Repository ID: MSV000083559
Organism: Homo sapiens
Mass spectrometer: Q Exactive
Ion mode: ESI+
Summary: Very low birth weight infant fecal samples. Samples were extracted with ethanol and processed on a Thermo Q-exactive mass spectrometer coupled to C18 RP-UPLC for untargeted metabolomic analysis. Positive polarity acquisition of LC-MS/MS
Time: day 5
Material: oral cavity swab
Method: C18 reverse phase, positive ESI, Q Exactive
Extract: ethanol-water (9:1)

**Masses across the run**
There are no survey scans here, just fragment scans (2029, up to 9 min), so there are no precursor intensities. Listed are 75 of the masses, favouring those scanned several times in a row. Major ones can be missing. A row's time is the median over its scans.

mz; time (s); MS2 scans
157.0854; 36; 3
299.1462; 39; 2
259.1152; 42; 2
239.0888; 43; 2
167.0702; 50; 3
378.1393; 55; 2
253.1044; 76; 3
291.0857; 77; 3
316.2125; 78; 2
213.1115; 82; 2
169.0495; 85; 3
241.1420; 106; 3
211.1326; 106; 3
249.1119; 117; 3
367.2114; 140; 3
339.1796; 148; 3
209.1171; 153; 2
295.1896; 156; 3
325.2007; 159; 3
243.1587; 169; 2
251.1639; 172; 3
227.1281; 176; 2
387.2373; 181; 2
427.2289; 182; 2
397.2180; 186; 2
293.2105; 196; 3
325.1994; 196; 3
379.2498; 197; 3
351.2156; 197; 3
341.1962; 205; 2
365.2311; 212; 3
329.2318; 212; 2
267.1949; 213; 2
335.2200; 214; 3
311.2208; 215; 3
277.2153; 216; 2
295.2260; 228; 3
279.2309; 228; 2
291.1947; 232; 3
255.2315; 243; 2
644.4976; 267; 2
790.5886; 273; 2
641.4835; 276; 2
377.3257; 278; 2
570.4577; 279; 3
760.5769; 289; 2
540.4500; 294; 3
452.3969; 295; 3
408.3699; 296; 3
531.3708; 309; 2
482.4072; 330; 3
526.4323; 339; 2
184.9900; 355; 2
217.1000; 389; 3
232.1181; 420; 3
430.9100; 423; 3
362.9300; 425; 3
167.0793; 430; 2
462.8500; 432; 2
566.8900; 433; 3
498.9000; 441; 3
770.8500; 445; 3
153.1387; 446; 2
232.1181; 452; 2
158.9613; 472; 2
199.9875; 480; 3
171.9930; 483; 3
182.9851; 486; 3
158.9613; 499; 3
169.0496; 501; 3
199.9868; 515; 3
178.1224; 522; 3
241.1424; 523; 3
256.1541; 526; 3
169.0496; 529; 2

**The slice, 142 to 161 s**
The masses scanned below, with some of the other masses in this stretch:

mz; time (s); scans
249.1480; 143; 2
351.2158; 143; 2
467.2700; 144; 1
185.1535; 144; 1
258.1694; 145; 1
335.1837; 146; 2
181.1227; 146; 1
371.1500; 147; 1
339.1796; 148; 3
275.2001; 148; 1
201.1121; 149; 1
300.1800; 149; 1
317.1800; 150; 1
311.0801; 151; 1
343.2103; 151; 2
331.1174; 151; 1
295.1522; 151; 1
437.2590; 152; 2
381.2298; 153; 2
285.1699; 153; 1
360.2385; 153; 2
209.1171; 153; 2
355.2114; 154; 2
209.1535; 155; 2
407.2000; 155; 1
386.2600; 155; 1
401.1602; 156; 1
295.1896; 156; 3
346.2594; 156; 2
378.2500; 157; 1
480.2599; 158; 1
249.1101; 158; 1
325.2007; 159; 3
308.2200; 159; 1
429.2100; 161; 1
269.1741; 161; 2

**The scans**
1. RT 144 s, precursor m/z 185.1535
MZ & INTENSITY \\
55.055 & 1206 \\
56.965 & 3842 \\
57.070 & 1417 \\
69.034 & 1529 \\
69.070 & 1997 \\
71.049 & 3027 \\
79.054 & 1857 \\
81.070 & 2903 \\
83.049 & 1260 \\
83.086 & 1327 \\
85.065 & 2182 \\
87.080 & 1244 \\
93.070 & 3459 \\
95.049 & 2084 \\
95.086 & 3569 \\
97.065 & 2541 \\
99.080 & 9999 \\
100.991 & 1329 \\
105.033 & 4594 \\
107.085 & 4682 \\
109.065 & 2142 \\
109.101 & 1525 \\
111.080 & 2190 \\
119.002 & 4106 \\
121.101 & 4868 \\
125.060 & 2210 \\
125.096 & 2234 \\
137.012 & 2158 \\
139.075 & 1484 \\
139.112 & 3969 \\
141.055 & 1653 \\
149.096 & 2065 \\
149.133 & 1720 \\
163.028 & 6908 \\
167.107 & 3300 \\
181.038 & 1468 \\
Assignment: Likely formula C11H20O2 ([M+H]+, ion C11H21O2+). (p = 0.88).
Peak assignments:
- 149.133 C11H17+ (2 H2O lost)
- 139.112 C9H15O+ (C2H6O lost)
- 111.080 C7H11O+ (C4H10O lost)
- 109.101 C8H13+ (C3H8O2 lost)
- 107.085 C8H11+
- 99.080 C6H11O+ (C5H10O lost)
- 97.065 C6H9O+ (C5H12O lost)
- 95.086 C7H11+ (C4H10O2 lost)
- 95.049 C6H7O+
- 93.070 C7H9+
- 87.080 C5H11O+ (C6H10O lost)
- 85.065 C5H9O+
- 83.086 C6H11+
- 83.049 C5H7O+
- 81.070 C6H9+
- 79.054 C6H7+
- 71.049 C4H7O+
- 69.070 C5H9+
- 69.034 C4H5O+
- 57.070 C4H9+
- 55.055 C4H7+

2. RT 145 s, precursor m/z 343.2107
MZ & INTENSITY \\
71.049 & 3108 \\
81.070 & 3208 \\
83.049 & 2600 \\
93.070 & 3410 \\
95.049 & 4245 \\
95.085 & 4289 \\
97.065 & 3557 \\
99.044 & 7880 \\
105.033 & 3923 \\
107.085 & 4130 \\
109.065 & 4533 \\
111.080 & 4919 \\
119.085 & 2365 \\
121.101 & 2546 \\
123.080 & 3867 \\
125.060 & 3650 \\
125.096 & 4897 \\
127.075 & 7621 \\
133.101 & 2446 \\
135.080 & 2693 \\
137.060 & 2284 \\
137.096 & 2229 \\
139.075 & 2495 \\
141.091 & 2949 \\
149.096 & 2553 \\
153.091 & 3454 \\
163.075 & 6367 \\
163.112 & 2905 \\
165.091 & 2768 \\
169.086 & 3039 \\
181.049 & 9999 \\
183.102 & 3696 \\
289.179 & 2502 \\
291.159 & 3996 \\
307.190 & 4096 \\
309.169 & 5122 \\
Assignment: Likely formula C18H30O6 ([M+H]+, ion C18H31O6+). (p = 0.81).
Peak assignments:
- 309.169 C17H25O5+
- 307.190 C18H27O4+ (2 H2O lost)
- 291.159 C17H23O4+
- 289.179 C18H25O3+ (3 H2O lost)
- 183.102 C10H15O3+
- 181.049 C9H9O4+
- 169.086 C9H13O3+
- 165.091 C10H13O2+
- 163.112 C11H15O+
- 163.075 C10H11O2+
- 153.091 C9H13O2+
- 149.096 C10H13O+
- 141.091 C8H13O2+
- 139.075 C8H11O2+
- 137.096 C9H13O+
- 137.060 C8H9O2+
- 133.101 C10H13+
- 127.075 C7H11O2+
- 125.060 C7H9O2+
- 119.085 C9H11+
- 111.080 C7H11O+
- 109.065 C7H9O+
- 107.085 C8H11+
- 105.033 C7H5O+
- 99.044 C5H7O2+
- 97.065 C6H9O+
- 95.085 C7H11+
- 95.049 C6H7O+
- 93.070 C7H9+
- 83.049 C5H7O+
- 81.070 C6H9+
- 71.049 C4H7O+

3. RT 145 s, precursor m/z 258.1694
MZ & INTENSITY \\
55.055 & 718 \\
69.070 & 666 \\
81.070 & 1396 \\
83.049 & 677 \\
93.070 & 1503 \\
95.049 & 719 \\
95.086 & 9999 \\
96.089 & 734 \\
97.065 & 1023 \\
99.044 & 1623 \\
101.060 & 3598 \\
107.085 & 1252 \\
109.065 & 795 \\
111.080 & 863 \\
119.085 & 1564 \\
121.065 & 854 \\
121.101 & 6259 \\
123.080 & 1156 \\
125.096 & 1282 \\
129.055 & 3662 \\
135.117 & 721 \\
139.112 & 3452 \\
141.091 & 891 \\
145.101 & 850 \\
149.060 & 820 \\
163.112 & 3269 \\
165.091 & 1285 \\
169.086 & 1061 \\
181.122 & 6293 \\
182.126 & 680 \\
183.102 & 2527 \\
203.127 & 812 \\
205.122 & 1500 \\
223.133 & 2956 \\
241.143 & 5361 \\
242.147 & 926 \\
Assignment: Ion formula C13H24NO4+; adduct and structure open. (p = 1.00).
Peak assignments:
- 241.143 C13H21O4+ (NH3 lost)
- 223.133 C13H19O3+ (H2O + NH3 lost)
- 205.122 C13H17O2+ (2 H2O + NH3 lost)
- 203.127 C10H19O4+ (C3H5N lost)
- 183.102 C10H15O3+ (C3H9NO lost)
- 181.122 C11H17O2+ (C2H7NO2 lost)
- 169.086 C9H13O3+ (C4H11NO lost)
- 165.091 C10H13O2+
- 163.112 C11H15O+
- 145.101 C11H13+
- 141.091 C8H13O2+
- 139.112 C9H15O+
- 135.117 C10H15+
- 129.055 C6H9O3+
- 121.065 C8H9O+
- 119.085 C9H11+
- 111.080 C7H11O+
- 109.065 C7H9O+
- 107.085 C8H11+
- 101.060 C5H9O2+
- 99.044 C5H7O2+
- 97.065 C6H9O+
- 95.086 C7H11+
- 95.049 C6H7O+
- 93.070 C7H9+
- 83.049 C5H7O+
- 81.070 C6H9+
- 69.070 C5H9+
- 55.055 C4H7+

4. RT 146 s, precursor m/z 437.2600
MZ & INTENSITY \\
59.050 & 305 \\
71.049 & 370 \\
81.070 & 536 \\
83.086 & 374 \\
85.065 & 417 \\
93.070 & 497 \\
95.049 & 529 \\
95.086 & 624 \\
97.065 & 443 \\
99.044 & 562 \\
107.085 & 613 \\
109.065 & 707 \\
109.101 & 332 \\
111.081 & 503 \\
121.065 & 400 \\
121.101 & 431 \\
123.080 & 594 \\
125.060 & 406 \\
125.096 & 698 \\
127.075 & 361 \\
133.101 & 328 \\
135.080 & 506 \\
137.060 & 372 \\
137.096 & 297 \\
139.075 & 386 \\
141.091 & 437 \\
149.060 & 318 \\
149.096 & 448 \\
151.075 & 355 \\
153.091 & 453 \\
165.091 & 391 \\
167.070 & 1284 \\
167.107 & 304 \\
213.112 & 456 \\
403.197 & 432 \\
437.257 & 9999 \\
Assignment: By mass alone: 133.101 C10H13+, 109.101 C8H13+, 107.085 C8H11+, 95.086 C7H11+, 93.070 C7H9+, 83.086 C6H11+, 81.070 C6H9+, 59.050 C3H7O+. Tentative formulas, best first: C18H37N4O8+, score 0.31. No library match.

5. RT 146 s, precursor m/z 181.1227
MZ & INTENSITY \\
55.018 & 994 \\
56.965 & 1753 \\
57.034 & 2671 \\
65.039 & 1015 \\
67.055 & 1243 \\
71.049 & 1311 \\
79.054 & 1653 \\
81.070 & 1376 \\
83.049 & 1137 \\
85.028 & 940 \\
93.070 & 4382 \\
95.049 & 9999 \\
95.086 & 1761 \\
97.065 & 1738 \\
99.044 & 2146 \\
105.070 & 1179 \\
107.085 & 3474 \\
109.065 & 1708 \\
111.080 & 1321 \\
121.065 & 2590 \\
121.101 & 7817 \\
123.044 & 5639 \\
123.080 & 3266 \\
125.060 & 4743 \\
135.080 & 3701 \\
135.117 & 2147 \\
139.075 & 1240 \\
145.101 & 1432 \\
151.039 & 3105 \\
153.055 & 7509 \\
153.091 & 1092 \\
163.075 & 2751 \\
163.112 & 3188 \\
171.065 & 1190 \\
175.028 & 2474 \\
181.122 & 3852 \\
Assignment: Ion formula C11H17O2+; adduct and structure open. (p = 1.00).
Peak assignments:
- 181.122 C11H17O2+ precursor
- 163.112 C11H15O+ (H2O lost)
- 153.091 C9H13O2+ (C2H4 lost)
- 145.101 C11H13+ (2 H2O lost)
- 139.075 C8H11O2+ (C3H6 lost)
- 135.117 C10H15+ (CH2O2 lost)
- 125.060 C7H9O2+ (C4H8 lost)
- 123.044 C7H7O2+ (C4H10 lost)
- 121.065 C8H9O+ (C3H8O lost)
- 111.080 C7H11O+ (C4H6O lost)
- 109.065 C7H9O+ (C4H8O lost)
- 107.085 C8H11+ (C3H6O2 lost)
- 105.070 C8H9+ (C3H8O2 lost)
- 99.044 C5H7O2+ (C6H10 lost)
- 97.065 C6H9O+ (C5H8O lost)
- 95.086 C7H11+ (C4H6O2 lost)
- 95.049 C6H7O+ (C5H10O lost)
- 93.070 C7H9+ (C4H8O2 lost)
- 85.028 C4H5O2+ (C7H12 lost)
- 83.049 C5H7O+ (C6H10O lost)
- 81.070 C6H9+
- 79.054 C6H7+
- 71.049 C4H7O+
- 67.055 C5H7+
- 65.039 C5H5+
- 57.034 C3H5O+
- 55.018 C3H3O+

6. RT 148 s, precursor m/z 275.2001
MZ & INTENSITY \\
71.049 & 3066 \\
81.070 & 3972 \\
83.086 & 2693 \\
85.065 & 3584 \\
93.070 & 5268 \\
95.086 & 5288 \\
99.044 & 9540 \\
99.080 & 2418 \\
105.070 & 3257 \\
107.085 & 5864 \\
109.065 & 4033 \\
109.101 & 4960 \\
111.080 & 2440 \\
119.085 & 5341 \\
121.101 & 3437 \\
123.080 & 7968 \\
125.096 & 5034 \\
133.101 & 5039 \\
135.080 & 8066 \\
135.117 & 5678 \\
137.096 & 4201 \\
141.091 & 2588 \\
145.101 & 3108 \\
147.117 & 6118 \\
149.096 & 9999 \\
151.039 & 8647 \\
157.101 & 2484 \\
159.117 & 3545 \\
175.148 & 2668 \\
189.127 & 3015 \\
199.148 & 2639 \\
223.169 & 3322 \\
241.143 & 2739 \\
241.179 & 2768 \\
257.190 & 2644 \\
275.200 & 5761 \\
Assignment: Ion formula C18H27O2+; adduct and structure open. (p = 1.00).
Peak assignments:
- 275.200 C18H27O2+ precursor
- 257.190 C18H25O+ (H2O lost)
- 223.169 C14H23O2+ (C4H4 lost)
- 199.148 C15H19+ (C3H8O2 lost)
- 189.127 C13H17O+ (C5H10O lost)
- 175.148 C13H19+
- 159.117 C12H15+
- 157.101 C12H13+
- 149.096 C10H13O+
- 147.117 C11H15+
- 145.101 C11H13+
- 141.091 C8H13O2+
- 137.096 C9H13O+
- 135.117 C10H15+
- 133.101 C10H13+
- 119.085 C9H11+
- 111.080 C7H11O+
- 109.101 C8H13+
- 109.065 C7H9O+
- 107.085 C8H11+
- 105.070 C8H9+
- 99.080 C6H11O+
- 99.044 C5H7O2+
- 95.086 C7H11+
- 93.070 C7H9+
- 85.065 C5H9O+
- 83.086 C6H11+
- 81.070 C6H9+
- 71.049 C4H7O+

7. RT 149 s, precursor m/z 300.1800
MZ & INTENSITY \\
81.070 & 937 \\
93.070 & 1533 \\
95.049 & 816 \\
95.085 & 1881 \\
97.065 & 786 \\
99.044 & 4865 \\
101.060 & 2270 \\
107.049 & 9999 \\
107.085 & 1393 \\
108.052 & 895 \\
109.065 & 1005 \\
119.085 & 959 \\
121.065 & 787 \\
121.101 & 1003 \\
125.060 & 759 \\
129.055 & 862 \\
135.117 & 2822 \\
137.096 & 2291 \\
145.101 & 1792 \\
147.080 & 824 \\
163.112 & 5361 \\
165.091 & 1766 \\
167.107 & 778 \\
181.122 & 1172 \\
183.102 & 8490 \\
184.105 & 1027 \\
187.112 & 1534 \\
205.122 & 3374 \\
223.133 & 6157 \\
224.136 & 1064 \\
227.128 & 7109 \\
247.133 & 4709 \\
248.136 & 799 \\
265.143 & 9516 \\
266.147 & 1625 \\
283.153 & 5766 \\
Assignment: Likely formula C15H22O5 ([M+NH4]+, ion C15H26NO5+). (p = 0.98).
Peak assignments:
- 283.153 C15H23O5+ (NH3 lost)
- 265.143 C15H21O4+ (H2O + NH3 lost)
- 247.133 C15H19O3+ (2 H2O + NH3 lost)
- 227.128 C12H19O4+ (C3H7NO lost)
- 223.133 C13H19O3+ (C2H7NO2 lost)
- 205.122 C13H17O2+
- 187.112 C13H15O+
- 183.102 C10H15O3+
- 181.122 C11H17O2+
- 167.107 C10H15O2+
- 165.091 C10H13O2+
- 163.112 C11H15O+
- 147.080 C10H11O+
- 145.101 C11H13+
- 137.096 C9H13O+
- 135.117 C10H15+
- 129.055 C6H9O3+
- 125.060 C7H9O2+
- 121.065 C8H9O+
- 119.085 C9H11+
- 109.065 C7H9O+
- 107.085 C8H11+
- 107.049 C7H7O+
- 101.060 C5H9O2+
- 99.044 C5H7O2+
- 97.065 C6H9O+
- 95.085 C7H11+
- 95.049 C6H7O+
- 93.070 C7H9+
- 81.070 C6H9+
Ranked candidates for C15H22O5 [M+NH4]+:
- artemisinin, CC1CCC2C(C)C(=O)OC3OC4(C)CCC1C32OO4, p=0.08
- Pleurospiroketal A, C=C1C2CCC(C)(O)C(O)C2OC12OC(C)(C)CC2=O, p=0.04
- 4,4-bis(2-oxopropyl)nonane-2,5,8-trione, CC(=O)CCC(=O)C(CC(C)=O)(CC(C)=O)CC(C)=O, p=0.04
- C=C1C(=O)OC(CC(C)=O)C1CC(=O)C(C)CCCO, p=0.03
- other, p=0.81

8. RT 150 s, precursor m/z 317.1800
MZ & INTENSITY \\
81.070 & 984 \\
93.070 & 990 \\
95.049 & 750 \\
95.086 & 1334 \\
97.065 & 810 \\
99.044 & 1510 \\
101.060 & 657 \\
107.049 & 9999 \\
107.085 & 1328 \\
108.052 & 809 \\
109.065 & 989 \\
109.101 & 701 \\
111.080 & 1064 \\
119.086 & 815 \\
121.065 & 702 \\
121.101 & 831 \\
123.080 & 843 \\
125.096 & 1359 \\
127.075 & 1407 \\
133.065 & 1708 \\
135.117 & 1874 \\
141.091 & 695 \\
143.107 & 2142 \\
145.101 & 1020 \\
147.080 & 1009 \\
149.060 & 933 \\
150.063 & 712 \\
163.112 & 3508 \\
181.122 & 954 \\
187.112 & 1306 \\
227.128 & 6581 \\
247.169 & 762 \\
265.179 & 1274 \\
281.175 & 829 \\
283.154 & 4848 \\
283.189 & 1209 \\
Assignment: By mass alone: 145.101 C11H13+, 135.117 C10H15+, 119.086 C9H11+, 109.101 C8H13+, 107.085 C8H11+, 95.086 C7H11+, 93.070 C7H9+, 81.070 C6H9+. No confident formula. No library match.

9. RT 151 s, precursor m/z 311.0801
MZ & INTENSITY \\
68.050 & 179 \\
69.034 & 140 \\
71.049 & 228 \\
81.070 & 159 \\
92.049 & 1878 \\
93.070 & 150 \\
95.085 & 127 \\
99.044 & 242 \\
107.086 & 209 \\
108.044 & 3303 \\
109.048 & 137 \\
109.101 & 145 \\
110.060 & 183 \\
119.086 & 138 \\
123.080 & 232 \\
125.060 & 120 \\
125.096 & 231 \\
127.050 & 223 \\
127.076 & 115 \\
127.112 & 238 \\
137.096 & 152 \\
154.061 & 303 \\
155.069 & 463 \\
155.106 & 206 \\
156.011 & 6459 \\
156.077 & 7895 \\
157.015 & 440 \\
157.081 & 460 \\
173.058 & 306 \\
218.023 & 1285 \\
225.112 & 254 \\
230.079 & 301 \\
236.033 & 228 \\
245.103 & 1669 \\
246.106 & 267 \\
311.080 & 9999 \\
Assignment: [M+H]+, C12H14N4O4S, COc1cc(NS(=O)(=O)c2ccc(N)cc2)nc(OC)n1, Sulfadimethoxine [level 2] The spectrum does not separate it from Sulfadoxine (COc1ncnc(NS(=O)(=O)c2ccc(N)cc2)c1OC).
Peak assignments:
- 311.080 C12H15N4O4S+ precursor
- 245.103 C12H13N4O2+ (H2O2S lost)
- 218.023 C6H8N3O4S+ (C6H7N lost)
- 156.077 C6H10N3O2+
- 156.011 C6H6NO2S+
- 154.061 C6H8N3O2+
- 127.050 C5H7N2O2+
- 110.060 C6H8NO+
- 108.044 C6H6NO+
- 92.049 C6H6N+

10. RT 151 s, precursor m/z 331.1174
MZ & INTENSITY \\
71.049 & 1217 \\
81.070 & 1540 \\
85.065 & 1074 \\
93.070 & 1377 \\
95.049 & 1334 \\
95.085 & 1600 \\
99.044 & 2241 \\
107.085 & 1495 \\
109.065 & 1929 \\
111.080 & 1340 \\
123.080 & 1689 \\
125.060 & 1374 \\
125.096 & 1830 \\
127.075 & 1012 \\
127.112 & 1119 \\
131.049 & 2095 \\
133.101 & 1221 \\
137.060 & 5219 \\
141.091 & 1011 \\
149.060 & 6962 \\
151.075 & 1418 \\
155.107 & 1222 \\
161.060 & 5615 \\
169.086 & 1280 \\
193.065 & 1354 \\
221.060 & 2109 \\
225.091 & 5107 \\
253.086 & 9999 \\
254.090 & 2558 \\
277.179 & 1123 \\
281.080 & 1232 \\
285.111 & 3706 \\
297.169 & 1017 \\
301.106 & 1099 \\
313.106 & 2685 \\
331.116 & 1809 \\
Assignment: Likely formula C18H18O6 ([M+H]+, ion C18H19O6+). (p = 0.97).
Peak assignments:
- 331.116 C18H19O6+ precursor
- 313.106 C18H17O5+ (H2O lost)
- 301.106 C17H17O5+ (CH2O lost)
- 285.111 C17H17O4+ (CH2O2 lost)
- 281.080 C17H13O4+
- 253.086 C16H13O3+ (C2H6O3 lost)
- 225.091 C15H13O2+
- 221.060 C15H9O2+
- 193.065 C14H9O+
- 169.086 C9H13O3+
- 161.060 C10H9O2+
- 151.075 C9H11O2+
- 149.060 C9H9O2+
- 141.091 C8H13O2+
- 137.060 C8H9O2+
- 133.101 C10H13+
- 131.049 C9H7O+
- 127.075 C7H11O2+
- 125.060 C7H9O2+
- 111.080 C7H11O+
- 109.065 C7H9O+
- 107.085 C8H11+
- 99.044 C5H7O2+
- 95.085 C7H11+
- 95.049 C6H7O+
- 93.070 C7H9+
- 85.065 C5H9O+
- 81.070 C6H9+
- 71.049 C4H7O+
Ranked candidates for C18H18O6 [M+H]+:
- Ficusal, COc1cc(C2Oc3c(OC)cc(C=O)cc3C2CO)ccc1O, p=0.09
- 3,4-bis(4-hydroxy-3-methoxyphenyl)oxolan-2-one, COc1cc(C2COC(=O)C2c2ccc(O)c(OC)c2)ccc1O, p=0.04
- other, p=0.87

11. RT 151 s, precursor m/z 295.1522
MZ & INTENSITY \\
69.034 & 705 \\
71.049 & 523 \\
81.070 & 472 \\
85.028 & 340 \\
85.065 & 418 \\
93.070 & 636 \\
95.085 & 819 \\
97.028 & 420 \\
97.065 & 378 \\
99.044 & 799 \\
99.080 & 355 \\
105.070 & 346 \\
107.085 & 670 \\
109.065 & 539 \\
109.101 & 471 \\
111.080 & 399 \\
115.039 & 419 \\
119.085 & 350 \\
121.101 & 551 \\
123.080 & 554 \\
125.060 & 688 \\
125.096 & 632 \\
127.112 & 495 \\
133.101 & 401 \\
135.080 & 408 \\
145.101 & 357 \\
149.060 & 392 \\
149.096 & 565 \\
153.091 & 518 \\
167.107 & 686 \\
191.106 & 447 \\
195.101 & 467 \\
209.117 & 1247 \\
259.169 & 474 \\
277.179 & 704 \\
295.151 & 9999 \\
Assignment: Ion formula probably C14H24NaO5+. This ion alone may not settle the call. (p = 0.82).
Peak assignments:
- 295.151 C14H24NaO5+ precursor
- 209.117 C12H17O3+
- 195.101 C11H15O3+
- 191.106 C12H15O2+
- 167.107 C10H15O2+
- 153.091 C9H13O2+
- 149.096 C10H13O+
- 149.060 C9H9O2+
- 145.101 C11H13+
- 133.101 C10H13+
- 127.112 C8H15O+
- 125.060 C7H9O2+
- 119.085 C9H11+
- 115.039 C5H7O3+
- 111.080 C7H11O+
- 109.101 C8H13+
- 109.065 C7H9O+
- 107.085 C8H11+
- 105.070 C8H9+
- 99.080 C6H11O+
- 99.044 C5H7O2+
- 97.065 C6H9O+
- 97.028 C5H5O2+
- 95.085 C7H11+
- 93.070 C7H9+
- 85.065 C5H9O+
- 85.028 C4H5O2+
- 81.070 C6H9+
- 71.049 C4H7O+
- 69.034 C4H5O+

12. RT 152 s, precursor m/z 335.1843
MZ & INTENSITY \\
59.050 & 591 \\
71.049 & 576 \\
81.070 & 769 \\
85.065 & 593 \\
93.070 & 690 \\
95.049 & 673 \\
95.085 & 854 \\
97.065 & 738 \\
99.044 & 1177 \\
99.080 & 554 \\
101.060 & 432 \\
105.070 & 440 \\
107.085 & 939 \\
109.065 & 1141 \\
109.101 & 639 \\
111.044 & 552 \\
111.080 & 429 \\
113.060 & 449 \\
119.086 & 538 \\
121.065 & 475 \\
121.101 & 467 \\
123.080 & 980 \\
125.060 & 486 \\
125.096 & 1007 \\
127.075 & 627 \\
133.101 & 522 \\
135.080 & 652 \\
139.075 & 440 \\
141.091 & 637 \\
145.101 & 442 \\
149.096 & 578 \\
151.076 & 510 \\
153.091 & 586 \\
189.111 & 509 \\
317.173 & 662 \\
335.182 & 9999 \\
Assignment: Ion formula C17H28NaO5+; adduct and structure open. This scan alone may not settle the call. (p = 0.95).
Peak assignments:
- 335.182 C17H28NaO5+ precursor
- 317.173 C17H26NaO4+ (H2O lost)
- 189.111 C9H17O4+
- 153.091 C9H13O2+
- 151.076 C9H11O2+
- 149.096 C10H13O+
- 145.101 C11H13+
- 141.091 C8H13O2+
- 139.075 C8H11O2+
- 133.101 C10H13+
- 127.075 C7H11O2+
- 125.060 C7H9O2+
- 121.065 C8H9O+
- 119.086 C9H11+
- 113.060 C6H9O2+
- 111.080 C7H11O+
- 111.044 C6H7O2+
- 109.101 C8H13+
- 109.065 C7H9O+
- 107.085 C8H11+
- 105.070 C8H9+
- 101.060 C5H9O2+
- 99.080 C6H11O+
- 99.044 C5H7O2+
- 97.065 C6H9O+
- 95.085 C7H11+
- 95.049 C6H7O+
- 93.070 C7H9+
- 85.065 C5H9O+
- 81.070 C6H9+
- 71.049 C4H7O+
- 59.050 C3H7O+

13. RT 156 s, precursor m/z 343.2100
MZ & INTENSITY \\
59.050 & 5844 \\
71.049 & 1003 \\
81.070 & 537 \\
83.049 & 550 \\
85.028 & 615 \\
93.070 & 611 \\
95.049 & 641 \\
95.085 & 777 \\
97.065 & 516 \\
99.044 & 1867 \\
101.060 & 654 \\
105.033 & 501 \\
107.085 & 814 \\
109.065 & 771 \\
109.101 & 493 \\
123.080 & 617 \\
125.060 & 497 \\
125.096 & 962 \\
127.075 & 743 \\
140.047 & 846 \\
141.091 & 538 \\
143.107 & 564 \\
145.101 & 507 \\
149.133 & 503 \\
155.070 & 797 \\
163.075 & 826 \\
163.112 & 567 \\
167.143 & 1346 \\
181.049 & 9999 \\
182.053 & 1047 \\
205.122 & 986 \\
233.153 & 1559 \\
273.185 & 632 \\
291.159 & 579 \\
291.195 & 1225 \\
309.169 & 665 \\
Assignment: Likely formula C18H30O6 ([M+H]+, ion C18H31O6+). (p = 0.78).
Peak assignments:
- 309.169 C17H25O5+
- 291.159 C17H23O4+
- 233.153 C15H21O2+
- 181.049 C9H9O4+
- 167.143 C11H19O+
- 163.112 C11H15O+
- 163.075 C10H11O2+
- 155.070 C8H11O3+
- 149.133 C11H17+
- 145.101 C11H13+
- 143.107 C8H15O2+
- 141.091 C8H13O2+
- 127.075 C7H11O2+
- 125.060 C7H9O2+
- 109.101 C8H13+
- 109.065 C7H9O+
- 107.085 C8H11+
- 105.033 C7H5O+
- 101.060 C5H9O2+
- 99.044 C5H7O2+
- 97.065 C6H9O+
- 95.085 C7H11+
- 95.049 C6H7O+
- 93.070 C7H9+
- 85.028 C4H5O2+
- 83.049 C5H7O+
- 81.070 C6H9+
- 71.049 C4H7O+
- 59.050 C3H7O+

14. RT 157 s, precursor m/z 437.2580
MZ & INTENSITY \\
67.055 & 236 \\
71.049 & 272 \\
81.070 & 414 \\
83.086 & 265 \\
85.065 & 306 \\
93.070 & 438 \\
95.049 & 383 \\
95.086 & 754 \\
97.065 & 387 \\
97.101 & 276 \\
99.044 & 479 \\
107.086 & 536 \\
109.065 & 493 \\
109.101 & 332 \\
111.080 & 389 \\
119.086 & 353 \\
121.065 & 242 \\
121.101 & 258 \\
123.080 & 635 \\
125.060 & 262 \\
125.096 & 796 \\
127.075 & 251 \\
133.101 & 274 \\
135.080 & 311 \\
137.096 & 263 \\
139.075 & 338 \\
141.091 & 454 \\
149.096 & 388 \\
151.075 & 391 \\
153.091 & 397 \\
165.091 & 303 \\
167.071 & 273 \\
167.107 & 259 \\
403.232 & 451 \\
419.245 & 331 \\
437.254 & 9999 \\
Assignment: By mass alone: 133.101 C10H13+, 119.086 C9H11+, 109.101 C8H13+, 107.086 C8H11+, 97.101 C7H13+, 95.086 C7H11+, 93.070 C7H9+, 83.086 C6H11+, 81.070 C6H9+, 67.055 C5H7+. Tentative formulas, best first: C22H37N4O3S+, score 0.12. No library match.

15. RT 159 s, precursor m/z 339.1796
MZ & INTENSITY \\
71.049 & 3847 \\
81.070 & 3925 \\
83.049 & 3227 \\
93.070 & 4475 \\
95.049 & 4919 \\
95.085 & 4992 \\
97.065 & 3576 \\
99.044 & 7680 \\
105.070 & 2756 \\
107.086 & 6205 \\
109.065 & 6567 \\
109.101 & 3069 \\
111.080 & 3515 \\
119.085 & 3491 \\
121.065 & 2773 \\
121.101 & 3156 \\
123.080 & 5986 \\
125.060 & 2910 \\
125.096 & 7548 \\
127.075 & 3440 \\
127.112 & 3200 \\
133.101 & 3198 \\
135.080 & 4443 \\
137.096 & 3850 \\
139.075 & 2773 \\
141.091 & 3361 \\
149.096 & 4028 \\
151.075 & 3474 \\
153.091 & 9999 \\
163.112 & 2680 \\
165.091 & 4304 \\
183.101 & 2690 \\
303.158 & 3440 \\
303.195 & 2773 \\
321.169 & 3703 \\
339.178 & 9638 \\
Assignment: Ion formula C18H27O6+; adduct and structure open. This scan alone may not settle the call. (p = 0.93).
Peak assignments:
- 339.178 C18H27O6+ precursor
- 321.169 C18H25O5+ (H2O lost)
- 303.158 C18H23O4+ (2 H2O lost)
- 183.101 C10H15O3+
- 165.091 C10H13O2+
- 163.112 C11H15O+
- 153.091 C9H13O2+
- 151.075 C9H11O2+
- 149.096 C10H13O+
- 141.091 C8H13O2+
- 139.075 C8H11O2+
- 137.096 C9H13O+
- 133.101 C10H13+
- 127.112 C8H15O+
- 127.075 C7H11O2+
- 125.060 C7H9O2+
- 121.065 C8H9O+
- 119.085 C9H11+
- 111.080 C7H11O+
- 109.101 C8H13+
- 109.065 C7H9O+
- 107.086 C8H11+
- 105.070 C8H9+
- 99.044 C5H7O2+
- 97.065 C6H9O+
- 95.085 C7H11+
- 95.049 C6H7O+
- 93.070 C7H9+
- 83.049 C5H7O+
- 81.070 C6H9+
- 71.049 C4H7O+

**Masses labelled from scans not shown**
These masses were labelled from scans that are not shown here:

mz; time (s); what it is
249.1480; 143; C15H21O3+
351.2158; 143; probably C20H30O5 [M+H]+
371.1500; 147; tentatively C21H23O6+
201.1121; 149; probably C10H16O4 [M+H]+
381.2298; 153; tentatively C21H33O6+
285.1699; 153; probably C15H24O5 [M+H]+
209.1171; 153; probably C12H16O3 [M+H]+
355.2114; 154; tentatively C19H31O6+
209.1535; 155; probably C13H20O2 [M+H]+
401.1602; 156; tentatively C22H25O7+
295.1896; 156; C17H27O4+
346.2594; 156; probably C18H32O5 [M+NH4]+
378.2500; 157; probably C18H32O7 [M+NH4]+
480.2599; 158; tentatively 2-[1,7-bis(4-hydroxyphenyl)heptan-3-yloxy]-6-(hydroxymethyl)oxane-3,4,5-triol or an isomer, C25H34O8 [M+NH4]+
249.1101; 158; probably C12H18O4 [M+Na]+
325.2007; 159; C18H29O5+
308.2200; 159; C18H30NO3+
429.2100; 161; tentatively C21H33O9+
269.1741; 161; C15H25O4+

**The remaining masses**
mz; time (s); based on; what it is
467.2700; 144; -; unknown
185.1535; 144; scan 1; probably C11H20O2 [M+H]+
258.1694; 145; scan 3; C13H24NO4+
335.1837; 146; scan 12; probably C17H28NaO5+
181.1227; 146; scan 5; C11H17O2+
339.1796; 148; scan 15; probably C18H27O6+
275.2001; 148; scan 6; C18H27O2+
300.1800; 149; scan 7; probably C15H22O5 [M+NH4]+
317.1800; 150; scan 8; unknown
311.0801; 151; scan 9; putatively Sulfadimethoxine or an isomer, C12H14N4O4S [M+H]+, often an added standard
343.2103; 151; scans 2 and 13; probably C18H30O6 [M+H]+
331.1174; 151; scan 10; probably C18H18O6 [M+H]+
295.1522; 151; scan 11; tentatively C14H24NaO5+
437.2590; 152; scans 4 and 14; unknown
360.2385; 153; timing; probably [M+NH4]+ of the molecule that gives 343.2103 (C18H30O6)
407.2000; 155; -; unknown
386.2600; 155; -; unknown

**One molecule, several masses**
- At 151 s, 2 masses probably come from one molecule, C18H30O6: 343.2103 [M+H]+ and 360.2385 [M+NH4]+.